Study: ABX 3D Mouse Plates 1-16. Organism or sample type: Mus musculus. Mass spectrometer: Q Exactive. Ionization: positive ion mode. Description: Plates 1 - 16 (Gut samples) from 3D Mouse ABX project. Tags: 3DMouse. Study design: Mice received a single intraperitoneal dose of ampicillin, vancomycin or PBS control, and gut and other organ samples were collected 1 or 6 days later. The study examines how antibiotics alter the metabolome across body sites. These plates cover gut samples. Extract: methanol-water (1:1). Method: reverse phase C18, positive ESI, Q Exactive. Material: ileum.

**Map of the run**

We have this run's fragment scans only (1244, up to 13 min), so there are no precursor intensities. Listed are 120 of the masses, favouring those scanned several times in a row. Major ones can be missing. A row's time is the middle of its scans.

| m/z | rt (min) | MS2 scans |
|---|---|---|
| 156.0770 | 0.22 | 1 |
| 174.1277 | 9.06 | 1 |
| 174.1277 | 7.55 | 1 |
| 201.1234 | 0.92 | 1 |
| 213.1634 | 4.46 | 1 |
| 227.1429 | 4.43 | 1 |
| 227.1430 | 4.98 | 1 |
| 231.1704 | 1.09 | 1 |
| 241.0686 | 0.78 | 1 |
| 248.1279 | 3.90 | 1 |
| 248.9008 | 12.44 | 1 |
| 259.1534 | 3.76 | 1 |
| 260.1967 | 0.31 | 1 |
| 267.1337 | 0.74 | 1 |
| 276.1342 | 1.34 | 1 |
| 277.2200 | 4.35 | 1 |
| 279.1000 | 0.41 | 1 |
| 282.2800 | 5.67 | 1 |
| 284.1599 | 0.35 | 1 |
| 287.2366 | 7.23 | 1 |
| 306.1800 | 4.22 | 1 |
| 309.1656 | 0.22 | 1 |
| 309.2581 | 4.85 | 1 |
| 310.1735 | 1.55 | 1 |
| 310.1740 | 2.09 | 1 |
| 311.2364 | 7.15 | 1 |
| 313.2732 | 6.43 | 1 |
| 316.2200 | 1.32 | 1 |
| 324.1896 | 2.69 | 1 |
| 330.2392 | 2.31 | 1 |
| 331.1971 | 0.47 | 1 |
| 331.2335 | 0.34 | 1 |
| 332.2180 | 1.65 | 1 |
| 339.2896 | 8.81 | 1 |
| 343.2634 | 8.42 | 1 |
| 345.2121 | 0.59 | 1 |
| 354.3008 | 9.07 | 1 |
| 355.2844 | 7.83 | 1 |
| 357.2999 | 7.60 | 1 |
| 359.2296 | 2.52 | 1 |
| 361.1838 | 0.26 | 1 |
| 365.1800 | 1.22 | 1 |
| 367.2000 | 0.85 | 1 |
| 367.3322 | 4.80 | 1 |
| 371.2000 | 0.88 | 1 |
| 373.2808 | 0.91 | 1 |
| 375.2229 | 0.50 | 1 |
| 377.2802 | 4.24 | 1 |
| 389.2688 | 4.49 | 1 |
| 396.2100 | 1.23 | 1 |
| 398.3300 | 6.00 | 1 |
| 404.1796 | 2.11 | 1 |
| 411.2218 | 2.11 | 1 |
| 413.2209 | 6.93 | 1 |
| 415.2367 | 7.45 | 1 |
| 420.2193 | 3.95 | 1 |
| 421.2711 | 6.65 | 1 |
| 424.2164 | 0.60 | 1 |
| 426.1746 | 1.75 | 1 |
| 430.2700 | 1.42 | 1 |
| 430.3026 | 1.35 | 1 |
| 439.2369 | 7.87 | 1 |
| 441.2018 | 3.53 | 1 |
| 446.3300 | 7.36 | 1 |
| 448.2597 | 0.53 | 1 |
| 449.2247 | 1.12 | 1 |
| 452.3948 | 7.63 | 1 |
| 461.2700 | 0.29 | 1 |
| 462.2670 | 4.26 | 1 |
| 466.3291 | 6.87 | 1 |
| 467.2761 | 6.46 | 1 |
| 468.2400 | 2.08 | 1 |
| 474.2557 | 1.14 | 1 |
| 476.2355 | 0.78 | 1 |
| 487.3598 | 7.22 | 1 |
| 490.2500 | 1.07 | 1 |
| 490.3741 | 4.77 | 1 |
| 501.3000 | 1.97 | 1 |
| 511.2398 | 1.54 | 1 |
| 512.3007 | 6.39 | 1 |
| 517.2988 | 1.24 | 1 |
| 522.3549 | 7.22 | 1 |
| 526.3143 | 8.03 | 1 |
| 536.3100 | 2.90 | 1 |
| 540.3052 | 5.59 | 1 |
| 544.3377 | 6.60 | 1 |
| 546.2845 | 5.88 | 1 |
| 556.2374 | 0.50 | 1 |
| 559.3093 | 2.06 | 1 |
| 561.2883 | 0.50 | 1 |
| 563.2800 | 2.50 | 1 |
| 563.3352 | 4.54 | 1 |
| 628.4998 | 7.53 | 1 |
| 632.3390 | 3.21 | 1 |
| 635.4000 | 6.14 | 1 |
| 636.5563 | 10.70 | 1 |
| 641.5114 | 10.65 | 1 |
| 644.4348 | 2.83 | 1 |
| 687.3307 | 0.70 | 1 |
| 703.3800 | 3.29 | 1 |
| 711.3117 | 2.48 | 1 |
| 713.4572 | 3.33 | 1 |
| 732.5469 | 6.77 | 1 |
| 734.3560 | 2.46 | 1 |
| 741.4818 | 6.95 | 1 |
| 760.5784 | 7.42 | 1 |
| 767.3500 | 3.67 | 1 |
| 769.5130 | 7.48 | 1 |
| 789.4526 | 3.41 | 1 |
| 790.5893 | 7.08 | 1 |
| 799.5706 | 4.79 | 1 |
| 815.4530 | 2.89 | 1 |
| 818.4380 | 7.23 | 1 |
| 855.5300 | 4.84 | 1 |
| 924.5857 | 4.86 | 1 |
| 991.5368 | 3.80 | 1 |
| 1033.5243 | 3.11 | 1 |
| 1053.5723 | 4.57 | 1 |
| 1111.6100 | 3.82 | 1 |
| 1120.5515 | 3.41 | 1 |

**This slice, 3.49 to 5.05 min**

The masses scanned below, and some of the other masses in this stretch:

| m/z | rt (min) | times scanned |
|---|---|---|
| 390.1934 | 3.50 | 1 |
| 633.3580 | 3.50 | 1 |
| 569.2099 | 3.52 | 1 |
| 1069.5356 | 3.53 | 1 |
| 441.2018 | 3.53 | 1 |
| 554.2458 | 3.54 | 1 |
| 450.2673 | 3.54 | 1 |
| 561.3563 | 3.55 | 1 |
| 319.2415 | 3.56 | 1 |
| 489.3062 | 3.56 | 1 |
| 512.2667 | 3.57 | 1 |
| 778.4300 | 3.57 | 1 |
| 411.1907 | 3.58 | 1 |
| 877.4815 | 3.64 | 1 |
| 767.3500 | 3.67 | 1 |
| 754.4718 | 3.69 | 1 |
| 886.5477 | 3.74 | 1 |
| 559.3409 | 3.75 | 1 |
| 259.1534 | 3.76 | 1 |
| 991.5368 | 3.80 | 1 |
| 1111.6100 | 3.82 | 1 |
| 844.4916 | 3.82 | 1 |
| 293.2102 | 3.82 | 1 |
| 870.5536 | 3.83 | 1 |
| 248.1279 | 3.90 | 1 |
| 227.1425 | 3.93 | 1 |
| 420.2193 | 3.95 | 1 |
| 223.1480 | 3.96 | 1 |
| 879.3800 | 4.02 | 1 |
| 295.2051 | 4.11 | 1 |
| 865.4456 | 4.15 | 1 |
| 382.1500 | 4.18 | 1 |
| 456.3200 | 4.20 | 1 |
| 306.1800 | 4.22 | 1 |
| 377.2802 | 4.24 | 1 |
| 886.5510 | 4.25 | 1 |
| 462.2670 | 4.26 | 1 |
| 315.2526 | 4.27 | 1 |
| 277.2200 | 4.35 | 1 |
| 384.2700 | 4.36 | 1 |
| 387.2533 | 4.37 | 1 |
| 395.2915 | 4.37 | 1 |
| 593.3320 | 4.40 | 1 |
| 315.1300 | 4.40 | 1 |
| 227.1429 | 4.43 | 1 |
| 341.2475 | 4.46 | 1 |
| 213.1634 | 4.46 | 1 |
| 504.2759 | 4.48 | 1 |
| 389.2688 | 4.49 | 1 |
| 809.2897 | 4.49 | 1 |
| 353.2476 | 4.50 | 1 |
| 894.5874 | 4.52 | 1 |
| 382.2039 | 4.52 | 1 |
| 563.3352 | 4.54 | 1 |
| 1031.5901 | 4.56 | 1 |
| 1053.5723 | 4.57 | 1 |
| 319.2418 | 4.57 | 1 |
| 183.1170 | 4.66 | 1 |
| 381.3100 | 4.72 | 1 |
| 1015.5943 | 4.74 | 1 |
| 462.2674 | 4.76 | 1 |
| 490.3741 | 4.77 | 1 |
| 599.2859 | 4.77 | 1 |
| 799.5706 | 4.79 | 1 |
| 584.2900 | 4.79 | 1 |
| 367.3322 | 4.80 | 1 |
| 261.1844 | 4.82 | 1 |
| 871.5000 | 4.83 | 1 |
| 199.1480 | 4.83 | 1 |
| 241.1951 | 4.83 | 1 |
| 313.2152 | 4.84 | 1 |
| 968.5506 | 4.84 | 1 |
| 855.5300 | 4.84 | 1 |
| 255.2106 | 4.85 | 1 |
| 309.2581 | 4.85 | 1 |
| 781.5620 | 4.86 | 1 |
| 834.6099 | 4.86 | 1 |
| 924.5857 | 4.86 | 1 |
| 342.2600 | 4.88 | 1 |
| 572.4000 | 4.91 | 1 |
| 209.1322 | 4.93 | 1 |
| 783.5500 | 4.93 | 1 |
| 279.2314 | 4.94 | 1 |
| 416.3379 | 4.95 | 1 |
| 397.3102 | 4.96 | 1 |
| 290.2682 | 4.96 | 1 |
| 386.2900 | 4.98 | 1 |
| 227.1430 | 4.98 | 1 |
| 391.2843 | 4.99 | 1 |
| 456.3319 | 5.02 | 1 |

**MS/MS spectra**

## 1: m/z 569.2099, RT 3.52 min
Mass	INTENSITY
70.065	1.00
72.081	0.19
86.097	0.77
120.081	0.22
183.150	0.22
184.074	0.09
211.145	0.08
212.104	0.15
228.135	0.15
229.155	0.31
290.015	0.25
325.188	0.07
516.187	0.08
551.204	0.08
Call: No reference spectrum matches. No formula scored well. Small ions: 120.081 C8H10N+, 86.097 C5H12N+, 72.081 C4H10N+, 70.065 C4H8N+. Often a marker: 120.081 (phenylalanine immonium), 70.065 (proline immonium); isomers are possible.

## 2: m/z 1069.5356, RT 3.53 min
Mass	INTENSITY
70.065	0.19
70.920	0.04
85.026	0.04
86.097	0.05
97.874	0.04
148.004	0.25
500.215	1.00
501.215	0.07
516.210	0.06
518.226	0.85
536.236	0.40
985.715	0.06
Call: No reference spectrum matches. No formula scored well. Small ions: 86.097 C5H12N+, 70.065 C4H8N+. Often a marker: 70.065 (proline immonium); isomers are possible.

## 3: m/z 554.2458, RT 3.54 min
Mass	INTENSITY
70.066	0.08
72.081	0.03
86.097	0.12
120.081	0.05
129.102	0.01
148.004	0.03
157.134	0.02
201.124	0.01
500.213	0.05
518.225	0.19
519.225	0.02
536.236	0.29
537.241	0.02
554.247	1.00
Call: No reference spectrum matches. No formula scored well. Losses from the precursor: H2O to 536.236, 2 H2O to 518.225. Small ions: 157.134 C8H17N2O+, 120.081 C8H10N+, 86.097 C5H12N+, 72.081 C4H10N+, 70.066 C4H8N+. Often a marker: 120.081 (phenylalanine immonium), 86.097 (leucine or isoleucine immonium), 70.066 (proline immonium); isomers are possible.

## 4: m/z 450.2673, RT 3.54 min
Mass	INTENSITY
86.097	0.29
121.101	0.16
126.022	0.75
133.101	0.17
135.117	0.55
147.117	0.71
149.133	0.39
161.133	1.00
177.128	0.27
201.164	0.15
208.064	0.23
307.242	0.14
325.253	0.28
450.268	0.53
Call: Tentatively CC(CC(=O)NCCS(=O)(=O)O)C1CCC2C3C(O)CC4CC(O)CCC4(C)C3CCC12C or a related isomer (C25H43NO6S, [M+H-2H2O]+). Class: Steroids and steroid derivatives.
Assigned peaks:
- 86.097 C5H12N+
- 121.101 C9H13+
- 126.022 C2H8NO3S+
- 133.101 C10H13+
- 135.117 C10H15+
- 147.117 C11H15+
- 149.133 C11H17+
- 161.133 C12H17+
- 177.128 C12H17O+
- 201.164 C15H21+
- 208.064 C7H14NO4S+
- 307.242 C23H31+
- 325.253 C23H33O+ loss of C2H7NO3S
- 450.268 C25H40NO4S+ (precursor)

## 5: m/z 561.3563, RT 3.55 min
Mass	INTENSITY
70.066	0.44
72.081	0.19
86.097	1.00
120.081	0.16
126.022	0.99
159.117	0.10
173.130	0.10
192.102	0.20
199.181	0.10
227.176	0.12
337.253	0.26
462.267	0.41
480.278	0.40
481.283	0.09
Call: Best ion formula, uncertain: C28H53N2O7S+. Class: Steroids and steroid derivatives.
Chance of each structure for C28H49NO7S [M+NH4]+:
- CCC1C(O)C2C3CCC(C(C)CCC(=O)NCCS(=O)(=O)O)C3(C)CC(O)C2C2(C)CCC(O)CC12 0.10
- COC1(OC)CCC2(C)C(CC(O)C3C2CCC2(C)C(C(C)CCC(=O)NCCS(=O)(=O)O)CCC32)C1 (in silico) 0.06
- something else 0.84
Assigned peaks:
- 70.066 C4H8N+
- 72.081 C4H10N+
- 86.097 C5H12N+
- 120.081 C8H10N+
- 126.022 C2H8NO3S+
- 159.117 C12H15+
- 192.102 C11H14NO2+
- 199.181 C11H23N2O+
- 227.176 C12H23N2O2+
- 337.253 C16H37N2O3S+
- 462.267 C26H40NO4S+
- 480.278 C26H42NO5S+

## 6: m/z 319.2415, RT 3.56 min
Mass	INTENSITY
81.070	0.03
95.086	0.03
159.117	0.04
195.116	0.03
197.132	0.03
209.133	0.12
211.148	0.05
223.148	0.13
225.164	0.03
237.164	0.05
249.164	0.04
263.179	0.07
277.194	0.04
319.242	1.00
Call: Best ion formula, uncertain: C24H31+. The call may need more than this one scan.
Assigned peaks:
- 81.070 C6H9+
- 95.086 C7H11+
- 159.117 C12H15+ loss of C12H16
- 195.116 C15H15+ loss of C9H16
- 197.132 C15H17+ loss of C9H14
- 209.133 C16H17+ loss of C8H14
- 211.148 C16H19+ loss of C8H12
- 223.148 C17H19+ loss of C7H12
- 225.164 C17H21+ loss of C7H10
- 237.164 C18H21+ loss of C6H10
- 249.164 C19H21+ loss of C5H10
- 263.179 C20H23+ loss of C4H8
- 277.194 C21H25+ loss of C3H6
- 319.242 C24H31+ (precursor)

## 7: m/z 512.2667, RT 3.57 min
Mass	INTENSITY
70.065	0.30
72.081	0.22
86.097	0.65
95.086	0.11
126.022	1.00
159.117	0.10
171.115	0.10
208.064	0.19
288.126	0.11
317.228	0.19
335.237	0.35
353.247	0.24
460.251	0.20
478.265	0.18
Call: Best ion formula, uncertain: C26H42NO7S+. Class: Steroids and steroid derivatives. A better scan would help confirm this.
Assigned peaks:
- 70.065 C4H8N+
- 72.081 C4H10N+
- 86.097 C5H12N+
- 95.086 C7H11+
- 126.022 C2H8NO3S+
- 159.117 C12H15+
- 208.064 C7H14NO4S+
- 288.126 C13H22NO4S+
- 317.228 C24H29+
- 335.237 C24H31O+
- 353.247 C24H33O2+

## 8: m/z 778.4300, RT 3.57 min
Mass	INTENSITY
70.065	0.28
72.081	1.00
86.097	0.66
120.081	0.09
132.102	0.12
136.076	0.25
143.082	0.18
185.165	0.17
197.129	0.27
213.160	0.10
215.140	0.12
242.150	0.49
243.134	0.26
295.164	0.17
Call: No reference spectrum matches. No formula scored well. Small ions: 143.082 C6H11N2O2+, 136.076 C8H10NO+, 132.102 C6H14NO2+, 120.081 C8H10N+, 86.097 C5H12N+, 72.081 C4H10N+, 70.065 C4H8N+. Often a marker: 136.076 (tyrosine immonium), 86.097 (leucine or isoleucine immonium), 70.065 (proline immonium); isomers are possible.

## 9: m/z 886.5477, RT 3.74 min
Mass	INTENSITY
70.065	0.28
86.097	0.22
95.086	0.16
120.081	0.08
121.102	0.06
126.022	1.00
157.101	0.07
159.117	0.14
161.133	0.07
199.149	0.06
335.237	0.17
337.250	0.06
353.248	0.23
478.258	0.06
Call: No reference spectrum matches. No formula scored well. Small ions: 161.133 C12H17+, 159.117 C12H15+, 157.101 C12H13+, 121.102 C9H13+, 120.081 C8H10N+, 95.086 C7H11+, 86.097 C5H12N+, 70.065 C4H8N+. Often a marker: 86.097 (leucine or isoleucine immonium), 70.065 (proline immonium); isomers are possible.

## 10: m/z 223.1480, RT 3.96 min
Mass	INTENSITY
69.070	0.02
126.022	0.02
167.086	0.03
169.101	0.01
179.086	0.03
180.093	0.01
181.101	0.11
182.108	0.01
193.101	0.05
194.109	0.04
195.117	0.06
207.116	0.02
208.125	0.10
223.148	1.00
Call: Composition C17H19+; not identified further.
Assigned peaks:
- 69.070 C5H9+ loss of C12H10
- 167.086 C13H11+ loss of C4H8
- 169.101 C13H13+ loss of C4H6
- 179.086 C14H11+ loss of C3H8
- 181.101 C14H13+ loss of C3H6
- 193.101 C15H13+ loss of C2H6
- 194.109 C15H14+•
- 195.117 C15H15+ loss of C2H4
- 207.116 C16H15+ loss of CH4
- 208.125 C16H16+•
- 223.148 C17H19+ (precursor)

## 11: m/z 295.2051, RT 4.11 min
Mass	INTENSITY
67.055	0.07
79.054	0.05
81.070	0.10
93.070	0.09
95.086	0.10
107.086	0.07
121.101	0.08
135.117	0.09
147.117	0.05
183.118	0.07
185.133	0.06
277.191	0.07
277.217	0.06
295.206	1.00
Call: Composition C21H27O+; not identified further.
Assigned peaks:
- 67.055 C5H7+
- 79.054 C6H7+
- 81.070 C6H9+
- 93.070 C7H9+
- 95.086 C7H11+
- 107.086 C8H11+ loss of C13H16O
- 121.101 C9H13+ loss of C12H14O
- 135.117 C10H15+ loss of C11H12O
- 147.117 C11H15+ loss of C10H12O
- 183.118 C14H15+ loss of C7H12O
- 185.133 C14H17+ loss of C7H10O
- 295.206 C21H27O+ (precursor)

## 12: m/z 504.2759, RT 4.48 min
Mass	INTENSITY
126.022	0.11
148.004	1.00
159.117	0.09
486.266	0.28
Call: Best ion formula, uncertain: C26H43NNaO5S+. Class: Steroids and steroid derivatives.
Chance of each structure for C26H43NO5S [M+Na]+:
- CC(CCC(=O)NCCS(=O)(=O)O)C1CCC2C3CC=C4CC(O)CCC4(C)C3CCC12C 0.17
- something else 0.83
Assigned peaks:
- 126.022 C2H8NO3S+
- 159.117 C12H15+
- 486.266 C26H41NNaO4S+ loss of H2O

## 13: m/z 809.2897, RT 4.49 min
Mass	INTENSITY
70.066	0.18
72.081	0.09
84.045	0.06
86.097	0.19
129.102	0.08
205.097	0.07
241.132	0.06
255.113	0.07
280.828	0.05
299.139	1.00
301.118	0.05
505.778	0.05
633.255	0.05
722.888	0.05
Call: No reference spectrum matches. No formula scored well. Small ions: 86.097 C5H12N+, 84.045 C4H6NO+, 72.081 C4H10N+, 70.066 C4H8N+. Often a marker: 86.097 (leucine or isoleucine immonium), 70.066 (proline immonium); isomers are possible.

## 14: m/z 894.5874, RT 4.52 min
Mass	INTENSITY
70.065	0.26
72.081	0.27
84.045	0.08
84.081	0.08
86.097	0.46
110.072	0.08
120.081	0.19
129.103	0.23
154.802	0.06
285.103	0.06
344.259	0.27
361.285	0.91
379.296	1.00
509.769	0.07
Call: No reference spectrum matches. No formula scored well. Small ions: 120.081 C8H10N+, 86.097 C5H12N+, 84.081 C5H10N+, 84.045 C4H6NO+, 72.081 C4H10N+, 70.065 C4H8N+. Often a marker: 120.081 (phenylalanine immonium), 86.097 (leucine or isoleucine immonium), 70.065 (proline immonium); isomers are possible.

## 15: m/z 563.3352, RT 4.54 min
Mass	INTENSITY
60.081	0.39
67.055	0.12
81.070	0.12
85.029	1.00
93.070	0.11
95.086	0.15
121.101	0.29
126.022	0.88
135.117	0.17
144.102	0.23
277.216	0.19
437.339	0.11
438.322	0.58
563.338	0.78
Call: Ion C27H51N2O8S+, likely [M+H]+ of C27H50N2O8S; structure open.
Chance of each structure for C27H50N2O8S [M+H]+:
- C[N+](C)(C)CC(CC(=O)[O-])OC(=O)CCCCCCCC=CCCCCCCCC(=O)NCCS(=O)(=O)O (in silico) 0.19
- something else 0.81
Assigned peaks:
- 60.081 C3H10N+
- 67.055 C5H7+
- 81.070 C6H9+
- 85.029 C4H5O2+
- 93.070 C7H9+
- 95.086 C7H11+
- 121.101 C9H13+
- 126.022 C2H8NO3S+
- 135.117 C10H15+
- 144.102 C7H14NO2+
- 277.216 C18H29O2+
- 437.339 C25H45N2O4+ loss of C2H6O4S
- 438.322 C25H44NO5+ loss of C2H7NO3S
- 563.338 C27H51N2O8S+ (precursor)

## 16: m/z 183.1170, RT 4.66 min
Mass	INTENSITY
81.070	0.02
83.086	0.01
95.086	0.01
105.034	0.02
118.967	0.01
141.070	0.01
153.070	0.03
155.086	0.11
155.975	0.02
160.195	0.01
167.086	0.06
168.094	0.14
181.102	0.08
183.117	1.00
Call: Composition C14H15+; not identified further.
Assigned peaks:
- 81.070 C6H9+ loss of C8H6
- 83.086 C6H11+ loss of C8H4
- 95.086 C7H11+ loss of C7H4
- 141.070 C11H9+ loss of C3H6
- 153.070 C12H9+ loss of C2H6
- 155.086 C12H11+ loss of C2H4
- 167.086 C13H11+ loss of CH4
- 168.094 C13H12+•
- 183.117 C14H15+ (precursor)

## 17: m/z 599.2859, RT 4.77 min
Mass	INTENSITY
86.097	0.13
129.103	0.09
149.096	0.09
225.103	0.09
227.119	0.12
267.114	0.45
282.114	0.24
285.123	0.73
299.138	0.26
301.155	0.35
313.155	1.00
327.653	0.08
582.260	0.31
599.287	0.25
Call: Ion C34H39N4O6+, likely [M+H]+ of C34H38N4O6; structure open. Class: Tetrapyrroles and derivatives.
Chance of each structure for C34H38N4O6 [M+H]+:
- C=CC1=C(C)C(=Cc2[nH]c(Cc3[nH]c(C=C4NC(=O)C(C)=C4C=C)c(C)c3CCC(=O)O)c(CCC(=O)OC)c2C)NC1=O 0.11
- C=CC1=C(C)C(=O)NC1=Cc1[nH]c(Cc2[nH]c(C=C3NC(=O)C(C)=C3C=C)c(C)c2CCC(=O)OC)c(CCC(=O)O)c1C 0.05
- C=CC1=C(C)C(=O)NC1=CC1=NC(C(C)c2[nH]c(C=C3NC(=O)C(C)=C3C=C)c(C)c2CCC(=O)O)C(CCC(=O)O)=C1C 0.05
- something else 0.79
Assigned peaks:
- 86.097 C5H12N+
- 149.096 C10H13O+
- 225.103 C14H13N2O+
- 227.119 C14H15N2O+
- 267.114 C16H15N2O2+
- 282.114 C17H16NO3+
- 285.123 C16H17N2O3+
- 299.138 C14H21NO6+•
- 301.155 C17H21N2O3+
- 313.155 C18H21N2O3+
- 582.260 C34H36N3O6+ loss of NH3
- 599.287 C34H39N4O6+ (precursor)

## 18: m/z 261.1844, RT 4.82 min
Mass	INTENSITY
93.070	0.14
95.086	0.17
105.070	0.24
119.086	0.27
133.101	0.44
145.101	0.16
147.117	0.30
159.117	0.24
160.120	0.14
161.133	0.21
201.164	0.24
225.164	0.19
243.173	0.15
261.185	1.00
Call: Composition C17H25O2+; not identified further.
Assigned peaks:
- 93.070 C7H9+ loss of C10H16O2
- 95.086 C7H11+ loss of C10H14O2
- 105.070 C8H9+ loss of C9H16O2
- 119.086 C9H11+ loss of C8H14O2
- 133.101 C10H13+ loss of C7H12O2
- 145.101 C11H13+ loss of C6H12O2
- 147.117 C11H15+ loss of C6H10O2
- 159.117 C12H15+ loss of C5H10O2
- 161.133 C12H17+ loss of C5H8O2
- 201.164 C15H21+ loss of C2H4O2
- 225.164 C17H21+ loss of 2 H2O
- 261.185 C17H25O2+ (precursor)

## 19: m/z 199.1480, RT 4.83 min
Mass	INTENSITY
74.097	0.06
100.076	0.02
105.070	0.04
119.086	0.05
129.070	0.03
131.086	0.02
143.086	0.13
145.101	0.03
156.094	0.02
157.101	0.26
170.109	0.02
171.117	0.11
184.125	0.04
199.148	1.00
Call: Composition C15H19+; not identified further.
Assigned peaks:
- 105.070 C8H9+ loss of C7H10
- 119.086 C9H11+ loss of C6H8
- 129.070 C10H9+ loss of C5H10
- 131.086 C10H11+ loss of C5H8
- 143.086 C11H11+ loss of C4H8
- 145.101 C11H13+ loss of C4H6
- 157.101 C12H13+ loss of C3H6
- 171.117 C13H15+ loss of C2H4
- 184.125 C14H16+•
- 199.148 C15H19+ (precursor)

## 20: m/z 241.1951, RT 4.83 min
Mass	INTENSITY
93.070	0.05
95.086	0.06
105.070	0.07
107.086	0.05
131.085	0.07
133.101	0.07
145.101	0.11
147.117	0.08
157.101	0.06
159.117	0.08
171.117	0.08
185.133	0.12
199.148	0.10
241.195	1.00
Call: Ion C18H25+, likely [M+H-2H2O]+ of C18H28O2; structure open.
Chance of each structure:
- 19 norandrosterone, CC12CCC3C4CCC(O)CC4CCC3C1CCC2=O as [M+H-2H2O]+ 0.26
- CC1=C2CCC3C4=C(CCC3C2CC1)CC(O)CC4 as [M+H-H2O]+ 0.08
- CC12CCC3C4=C(CCCC4)CCC3C1CCC2=O as [M+H-H2O]+ 0.03
- something else 0.63
Assigned peaks:
- 93.070 C7H9+ loss of C11H16
- 95.086 C7H11+ loss of C11H14
- 105.070 C8H9+ loss of C10H16
- 107.086 C8H11+ loss of C10H14
- 131.085 C10H11+ loss of C8H14
- 133.101 C10H13+ loss of C8H12
- 145.101 C11H13+ loss of C7H12
- 147.117 C11H15+ loss of C7H10
- 157.101 C12H13+ loss of C6H12
- 159.117 C12H15+ loss of C6H10
- 171.117 C13H15+ loss of C5H10
- 185.133 C14H17+ loss of C4H8
- 199.148 C15H19+ loss of C3H6
- 241.195 C18H25+ (precursor)

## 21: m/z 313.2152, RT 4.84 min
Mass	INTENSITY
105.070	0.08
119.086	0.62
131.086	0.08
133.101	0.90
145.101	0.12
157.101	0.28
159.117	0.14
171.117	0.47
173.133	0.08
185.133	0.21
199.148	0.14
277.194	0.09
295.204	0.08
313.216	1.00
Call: Best ion formula, uncertain: C21H29O2+.
Assigned peaks:
- 105.070 C8H9+
- 119.086 C9H11+ loss of C12H18O2
- 131.086 C10H11+ loss of C11H18O2
- 133.101 C10H13+ loss of C11H16O2
- 145.101 C11H13+ loss of C10H16O2
- 157.101 C12H13+ loss of C9H16O2
- 159.117 C12H15+ loss of C9H14O2
- 171.117 C13H15+ loss of C8H14O2
- 173.133 C13H17+ loss of C8H12O2
- 185.133 C14H17+ loss of C7H12O2
- 199.148 C15H19+ loss of C6H10O2
- 277.194 C21H25+ loss of 2 H2O
- 313.216 C21H29O2+ (precursor)

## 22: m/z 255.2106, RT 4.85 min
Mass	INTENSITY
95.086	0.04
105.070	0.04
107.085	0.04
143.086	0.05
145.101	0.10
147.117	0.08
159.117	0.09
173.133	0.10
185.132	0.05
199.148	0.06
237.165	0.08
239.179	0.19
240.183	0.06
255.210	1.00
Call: Composition C19H27+; not identified further.
Chance of each structure:
- Androsterone, CC12CCC3C(CCC4CC(O)CCC43C)C1CCC2=O as [M+H-2H2O]+ 0.17
- CC12CCCC1C1=CC=C3C=CCCC3(C)C1CC2 as [M+H]+ 0.16
- something else 0.67
Assigned peaks:
- 95.086 C7H11+ loss of C12H16
- 105.070 C8H9+ loss of C11H18
- 107.085 C8H11+ loss of C11H16
- 143.086 C11H11+ loss of C8H16
- 145.101 C11H13+ loss of C8H14
- 147.117 C11H15+ loss of C8H12
- 159.117 C12H15+ loss of C7H12
- 173.133 C13H17+ loss of C6H10
- 185.132 C14H17+ loss of C5H10
- 199.148 C15H19+ loss of C4H8
- 239.179 C18H23+ loss of CH4
- 255.210 C19H27+ (precursor)

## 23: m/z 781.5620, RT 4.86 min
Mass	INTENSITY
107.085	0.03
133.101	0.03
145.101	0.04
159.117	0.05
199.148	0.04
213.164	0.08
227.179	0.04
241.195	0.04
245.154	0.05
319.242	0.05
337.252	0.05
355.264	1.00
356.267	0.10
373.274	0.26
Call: Composition C48H77O8+; not identified further. Class: Steroids and steroid derivatives.
Assigned peaks:
- 145.101 C11H13+
- 159.117 C12H15+
- 199.148 C15H19+
- 213.164 C16H21+
- 245.154 C16H21O2+
- 319.242 C24H31+
- 337.252 C24H33O+
- 355.264 C24H35O2+
- 373.274 C24H37O3+

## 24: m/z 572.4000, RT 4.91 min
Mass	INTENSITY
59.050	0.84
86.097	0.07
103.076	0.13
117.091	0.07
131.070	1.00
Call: Ion C27H58NO11+, likely [M+NH4]+ of C27H54O11; structure open.
Chance of each structure for C27H54O11 [M+NH4]+:
- CC(O)COC(C)COC(C)COC(C)COC(C)COC(C)COC(C)COC(C)COC(C)C(=O)O (in silico) 0.10
- CC(O)COC(C)COC(C)COC(C)C(=O)OC(C)COC(C)COC(C)COC(C)COC(C)CO 0.08
- CC(O)COC(C)COC(C)COC(C)COC(C)COC(C)COC(C)COC(C)COCCC(=O)O 0.07
- something else 0.75
Assigned peaks:
- 59.050 C3H7O+
- 103.076 C5H11O2+
- 117.091 C6H13O2+
- 131.070 C6H11O3+

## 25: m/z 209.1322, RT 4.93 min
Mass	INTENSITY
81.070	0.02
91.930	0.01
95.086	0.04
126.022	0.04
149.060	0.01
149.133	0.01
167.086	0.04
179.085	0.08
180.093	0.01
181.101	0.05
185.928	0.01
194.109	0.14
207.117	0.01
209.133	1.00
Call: Best ion formula, uncertain: C16H17+.
Assigned peaks:
- 81.070 C6H9+ loss of C10H8
- 95.086 C7H11+ loss of C9H6
- 167.086 C13H11+ loss of C3H6
- 179.085 C14H11+ loss of C2H6
- 181.101 C14H13+ loss of C2H4
- 194.109 C15H14+•
- 209.133 C16H17+ (precursor)

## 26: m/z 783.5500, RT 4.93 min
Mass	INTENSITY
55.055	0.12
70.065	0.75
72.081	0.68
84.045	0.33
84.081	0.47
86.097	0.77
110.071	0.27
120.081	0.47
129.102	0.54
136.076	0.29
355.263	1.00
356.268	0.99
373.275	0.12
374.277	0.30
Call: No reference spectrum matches. No formula scored well. Small ions: 136.076 C8H10NO+, 120.081 C8H10N+, 110.071 C5H8N3+, 86.097 C5H12N+, 84.081 C5H10N+, 84.045 C4H6NO+, 72.081 C4H10N+, 70.065 C4H8N+, 55.055 C4H7+. Often a marker: 136.076 (tyrosine immonium), 120.081 (phenylalanine immonium), 110.071 (histidine immonium); isomers are possible.

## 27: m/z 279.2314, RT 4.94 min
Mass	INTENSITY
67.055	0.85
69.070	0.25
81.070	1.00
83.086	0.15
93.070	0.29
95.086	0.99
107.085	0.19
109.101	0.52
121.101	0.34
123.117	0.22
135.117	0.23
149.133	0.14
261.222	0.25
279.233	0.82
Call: Composition C18H31O2+; not identified further. Class: Fatty Acyls.
Assigned peaks:
- 67.055 C5H7+
- 69.070 C5H9+
- 81.070 C6H9+ loss of C12H22O2
- 83.086 C6H11+ loss of C12H20O2
- 93.070 C7H9+ loss of C11H22O2
- 95.086 C7H11+ loss of C11H20O2
- 107.085 C8H11+ loss of C10H20O2
- 109.101 C8H13+ loss of C10H18O2
- 121.101 C9H13+ loss of C9H18O2
- 123.117 C9H15+ loss of C9H16O2
- 135.117 C10H15+ loss of C8H16O2
- 149.133 C11H17+ loss of C7H14O2
- 261.222 C18H29O+ loss of H2O
- 279.233 C18H31O2+ (precursor)

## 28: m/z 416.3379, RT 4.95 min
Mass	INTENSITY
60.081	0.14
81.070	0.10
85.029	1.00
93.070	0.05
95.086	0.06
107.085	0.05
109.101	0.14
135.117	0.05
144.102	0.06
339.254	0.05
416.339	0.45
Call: Level 3: CAR 16:0;O | C23H45NO5 | [M+H]+.
Assigned peaks:
- 60.081 C3H10N+
- 81.070 C6H9+
- 85.029 C4H5O2+
- 93.070 C7H9+
- 95.086 C7H11+
- 107.085 C8H11+
- 109.101 C8H13+
- 135.117 C10H15+
- 144.102 C7H14NO2+
- 339.254 C20H35O4+
- 416.339 C23H46NO5+ (precursor)

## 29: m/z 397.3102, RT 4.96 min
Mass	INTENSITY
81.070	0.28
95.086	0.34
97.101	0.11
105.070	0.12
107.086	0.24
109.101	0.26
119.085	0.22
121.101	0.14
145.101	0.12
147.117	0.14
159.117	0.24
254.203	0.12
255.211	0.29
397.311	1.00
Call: Composition C27H41O2+; not identified further. Class: Steroids and steroid derivatives.
Chance of each structure:
- 3beta,7alpha-Dihydroxy-5-cholestenoate, CC(CCCC(C)C1CCC2C3C(O)C=C4CC(O)CCC4(C)C3CCC12C)C(=O)O as [M+H-2H2O]+ 0.22
- CC(CCCC(C)C1CCC2C3C=CC4=CC(O)CCC4(C)C3CCC12C)C(=O)O as [M+H-H2O]+ 0.04
- 3beta,4beta-dihydroxycholest-5-en-26-oate, CC(CCCC(C)C1CCC2C3CC=C4C(O)C(O)CCC4(C)C3CCC12C)C(=O)O as [M+H-2H2O]+ 0.04
- something else 0.70
Assigned peaks:
- 81.070 C6H9+
- 95.086 C7H11+
- 97.101 C7H13+
- 105.070 C8H9+
- 107.086 C8H11+
- 109.101 C8H13+
- 119.085 C9H11+
- 121.101 C9H13+
- 145.101 C11H13+
- 147.117 C11H15+
- 159.117 C12H15+
- 254.203 C19H26+•
- 255.211 C19H27+ loss of C8H14O2
- 397.311 C27H41O2+ (precursor)

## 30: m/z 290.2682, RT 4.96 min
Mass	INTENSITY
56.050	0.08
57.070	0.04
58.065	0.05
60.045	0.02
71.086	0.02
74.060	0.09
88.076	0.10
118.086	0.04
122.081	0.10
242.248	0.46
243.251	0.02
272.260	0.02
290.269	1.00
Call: Ion C16H36NO3+, likely [M+H]+ of C16H35NO3; structure open. Class: Organonitrogen compounds.
Chance of each structure for C16H35NO3 [M+H]+:
- N,N-bis(2-hydroxyethyl)dodecan-1-amine oxide, CCCCCCCCCCCC[N+]([O-])(CCO)CCO 0.49
- something else 0.51
Assigned peaks:
- 56.050 C3H6N+
- 57.070 C4H9+
- 58.065 C3H8N+
- 74.060 C3H8NO+
- 88.076 C4H10NO+
- 118.086 C5H12NO2+ loss of C11H24O
- 122.081 C4H12NO3+ loss of C12H24
- 242.248 C15H32NO+ loss of CH4O2
- 290.269 C16H36NO3+ (precursor)

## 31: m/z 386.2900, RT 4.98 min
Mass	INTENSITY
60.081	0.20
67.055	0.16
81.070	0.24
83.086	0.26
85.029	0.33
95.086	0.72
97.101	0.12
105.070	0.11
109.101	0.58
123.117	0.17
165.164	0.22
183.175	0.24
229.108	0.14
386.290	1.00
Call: CAR 14:1;O, C21H39NO5, [M+H]+; acylcarnitine by its class-specific fragments.
Assigned peaks:
- 60.081 C3H10N+
- 67.055 C5H7+
- 81.070 C6H9+
- 83.086 C6H11+
- 85.029 C4H5O2+
- 95.086 C7H11+
- 97.101 C7H13+
- 105.070 C8H9+
- 109.101 C8H13+
- 123.117 C9H15+
- 165.164 C12H21+
- 183.175 C12H23O+
- 229.108 C11H17O5+ loss of C10H23N
- 386.290 C21H40NO5+ (precursor)

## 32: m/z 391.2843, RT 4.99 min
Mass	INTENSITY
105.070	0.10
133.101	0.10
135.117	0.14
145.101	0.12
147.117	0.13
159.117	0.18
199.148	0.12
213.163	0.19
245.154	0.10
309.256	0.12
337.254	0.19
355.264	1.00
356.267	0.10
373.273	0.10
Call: Level 2: cholic acid | C24H40O5 | [M+H-H2O]+ | CC(CCC(=O)O)C1CCC2C3C(O)CC4CC(O)CCC4(C)C3CC(O)C12C Could also be Muricholic acid (CC(CCC(=O)O)C1CCC2C3C(O)C(O)C4CC(O)CCC4(C)C3CCC12C).
Assigned peaks:
- 105.070 C8H9+
- 133.101 C10H13+
- 135.117 C10H15+
- 145.101 C11H13+
- 147.117 C11H15+
- 159.117 C12H15+
- 199.148 C15H19+ loss of C9H20O4
- 213.163 C16H21+ loss of C8H18O4
- 245.154 C16H21O2+ loss of C8H18O2
- 337.254 C24H33O+ loss of 3 H2O
- 355.264 C24H35O2+ loss of 2 H2O
- 373.273 C24H37O3+ loss of H2O

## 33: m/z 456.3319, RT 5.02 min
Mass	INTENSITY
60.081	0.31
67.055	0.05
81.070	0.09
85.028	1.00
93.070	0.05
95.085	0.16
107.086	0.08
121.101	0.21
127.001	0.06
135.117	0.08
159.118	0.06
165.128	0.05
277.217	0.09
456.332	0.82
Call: CAR 18:2;O2, C25H45NO6, [M+H]+; acylcarnitine by its class-specific fragments. The places of the oxygens and of any double bond are not determined.
Assigned peaks:
- 60.081 C3H10N+
- 67.055 C5H7+
- 81.070 C6H9+
- 85.028 C4H5O2+
- 93.070 C7H9+
- 95.085 C7H11+
- 107.086 C8H11+
- 121.101 C9H13+
- 135.117 C10H15+
- 159.118 C12H15+
- 165.128 C11H17O+
- 277.217 C18H29O2+ loss of C7H17NO4
- 456.332 C25H46NO6+ (precursor)

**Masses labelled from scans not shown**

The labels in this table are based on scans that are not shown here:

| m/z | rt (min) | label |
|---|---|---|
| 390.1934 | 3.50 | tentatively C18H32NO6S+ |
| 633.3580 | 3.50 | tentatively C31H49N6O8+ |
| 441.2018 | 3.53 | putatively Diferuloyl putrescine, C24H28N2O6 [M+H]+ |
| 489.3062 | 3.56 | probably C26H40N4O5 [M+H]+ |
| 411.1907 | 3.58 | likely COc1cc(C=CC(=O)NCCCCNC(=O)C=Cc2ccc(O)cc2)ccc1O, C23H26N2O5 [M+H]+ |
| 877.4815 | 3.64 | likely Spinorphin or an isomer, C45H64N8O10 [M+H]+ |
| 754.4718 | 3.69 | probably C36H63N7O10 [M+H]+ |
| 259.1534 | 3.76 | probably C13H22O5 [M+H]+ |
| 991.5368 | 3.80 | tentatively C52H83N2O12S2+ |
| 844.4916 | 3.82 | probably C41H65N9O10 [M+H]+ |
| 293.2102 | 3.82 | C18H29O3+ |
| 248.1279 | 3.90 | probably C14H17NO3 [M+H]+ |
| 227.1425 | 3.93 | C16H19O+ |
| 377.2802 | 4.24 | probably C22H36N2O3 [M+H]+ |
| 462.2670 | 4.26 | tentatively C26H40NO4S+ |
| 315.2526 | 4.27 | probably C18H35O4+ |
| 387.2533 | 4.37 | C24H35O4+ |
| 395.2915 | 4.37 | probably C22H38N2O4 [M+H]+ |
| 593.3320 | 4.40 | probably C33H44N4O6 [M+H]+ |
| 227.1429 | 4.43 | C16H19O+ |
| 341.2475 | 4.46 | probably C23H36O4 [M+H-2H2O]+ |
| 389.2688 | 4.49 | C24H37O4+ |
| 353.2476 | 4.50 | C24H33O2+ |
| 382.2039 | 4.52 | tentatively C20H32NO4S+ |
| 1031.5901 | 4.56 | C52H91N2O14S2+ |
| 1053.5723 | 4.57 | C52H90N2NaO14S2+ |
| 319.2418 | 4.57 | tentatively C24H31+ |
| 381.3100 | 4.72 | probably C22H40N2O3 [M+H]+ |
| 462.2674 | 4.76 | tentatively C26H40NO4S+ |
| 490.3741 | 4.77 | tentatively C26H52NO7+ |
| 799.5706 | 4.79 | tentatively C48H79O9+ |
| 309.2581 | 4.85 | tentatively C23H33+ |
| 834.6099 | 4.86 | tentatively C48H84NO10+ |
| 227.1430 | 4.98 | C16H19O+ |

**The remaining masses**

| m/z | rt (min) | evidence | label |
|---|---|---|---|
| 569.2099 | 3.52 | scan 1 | unknown |
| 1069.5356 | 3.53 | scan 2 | unknown |
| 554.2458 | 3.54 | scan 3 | unknown |
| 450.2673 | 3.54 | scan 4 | tentatively CC(CC(=O)NCCS(=O)(=O)O)C1CCC2C3C(O)CC4CC(O)CCC4(C)C3CCC12C or an isomer, C25H43NO6S [M+H-2H2O]+ |
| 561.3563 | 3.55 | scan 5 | tentatively C28H53N2O7S+ |
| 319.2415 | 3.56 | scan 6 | tentatively C24H31+ |
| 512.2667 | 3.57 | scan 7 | tentatively C26H42NO7S+ |
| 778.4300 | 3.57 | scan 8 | unknown |
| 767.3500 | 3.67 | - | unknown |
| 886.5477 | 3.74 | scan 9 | unknown |
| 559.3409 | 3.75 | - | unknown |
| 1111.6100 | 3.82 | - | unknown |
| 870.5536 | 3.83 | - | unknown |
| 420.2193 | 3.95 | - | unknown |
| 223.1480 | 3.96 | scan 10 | C17H19+ |
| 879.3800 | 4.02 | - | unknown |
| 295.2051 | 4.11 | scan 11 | C21H27O+ |
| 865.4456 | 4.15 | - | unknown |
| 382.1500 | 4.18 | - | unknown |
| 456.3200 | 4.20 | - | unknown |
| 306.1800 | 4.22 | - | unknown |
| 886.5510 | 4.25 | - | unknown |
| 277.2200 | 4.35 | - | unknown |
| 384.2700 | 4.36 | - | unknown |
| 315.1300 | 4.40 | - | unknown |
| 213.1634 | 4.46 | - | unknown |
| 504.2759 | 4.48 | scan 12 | tentatively C26H43NNaO5S+ |
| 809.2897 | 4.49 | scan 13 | unknown |
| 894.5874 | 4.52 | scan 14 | unknown |
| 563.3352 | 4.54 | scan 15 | probably C27H50N2O8S [M+H]+ |
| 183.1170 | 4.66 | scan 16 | C14H15+ |
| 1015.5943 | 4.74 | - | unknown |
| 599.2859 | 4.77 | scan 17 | probably C34H38N4O6 [M+H]+ |
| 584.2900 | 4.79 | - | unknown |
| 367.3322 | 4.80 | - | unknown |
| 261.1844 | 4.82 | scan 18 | C17H25O2+ |
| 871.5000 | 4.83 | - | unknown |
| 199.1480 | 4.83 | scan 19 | C15H19+ |
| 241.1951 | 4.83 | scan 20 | probably C18H28O2 [M+H-2H2O]+ |
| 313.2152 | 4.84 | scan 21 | tentatively C21H29O2+ |
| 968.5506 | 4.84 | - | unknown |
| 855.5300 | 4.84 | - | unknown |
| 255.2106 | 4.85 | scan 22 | C19H27+ |
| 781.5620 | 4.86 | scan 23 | C48H77O8+ |
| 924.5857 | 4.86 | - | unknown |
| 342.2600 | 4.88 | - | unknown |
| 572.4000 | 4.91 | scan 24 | probably C27H54O11 [M+NH4]+ |
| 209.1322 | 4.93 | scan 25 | tentatively C16H17+ |
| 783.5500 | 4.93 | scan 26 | unknown |
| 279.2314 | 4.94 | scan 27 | C18H31O2+ |
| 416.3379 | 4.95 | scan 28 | CAR 16:0;O, C23H45NO5 [M+H]+ |
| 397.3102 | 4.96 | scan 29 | C27H41O2+ |
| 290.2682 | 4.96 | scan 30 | probably C16H35NO3 [M+H]+ |
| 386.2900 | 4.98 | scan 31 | CAR 14:1;O, C21H39NO5 [M+H]+ |
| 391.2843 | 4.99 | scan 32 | putatively cholic acid or an isomer, C24H40O5 [M+H-H2O]+ |
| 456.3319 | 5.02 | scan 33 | CAR 18:2;O2, C25H45NO6 [M+H]+ |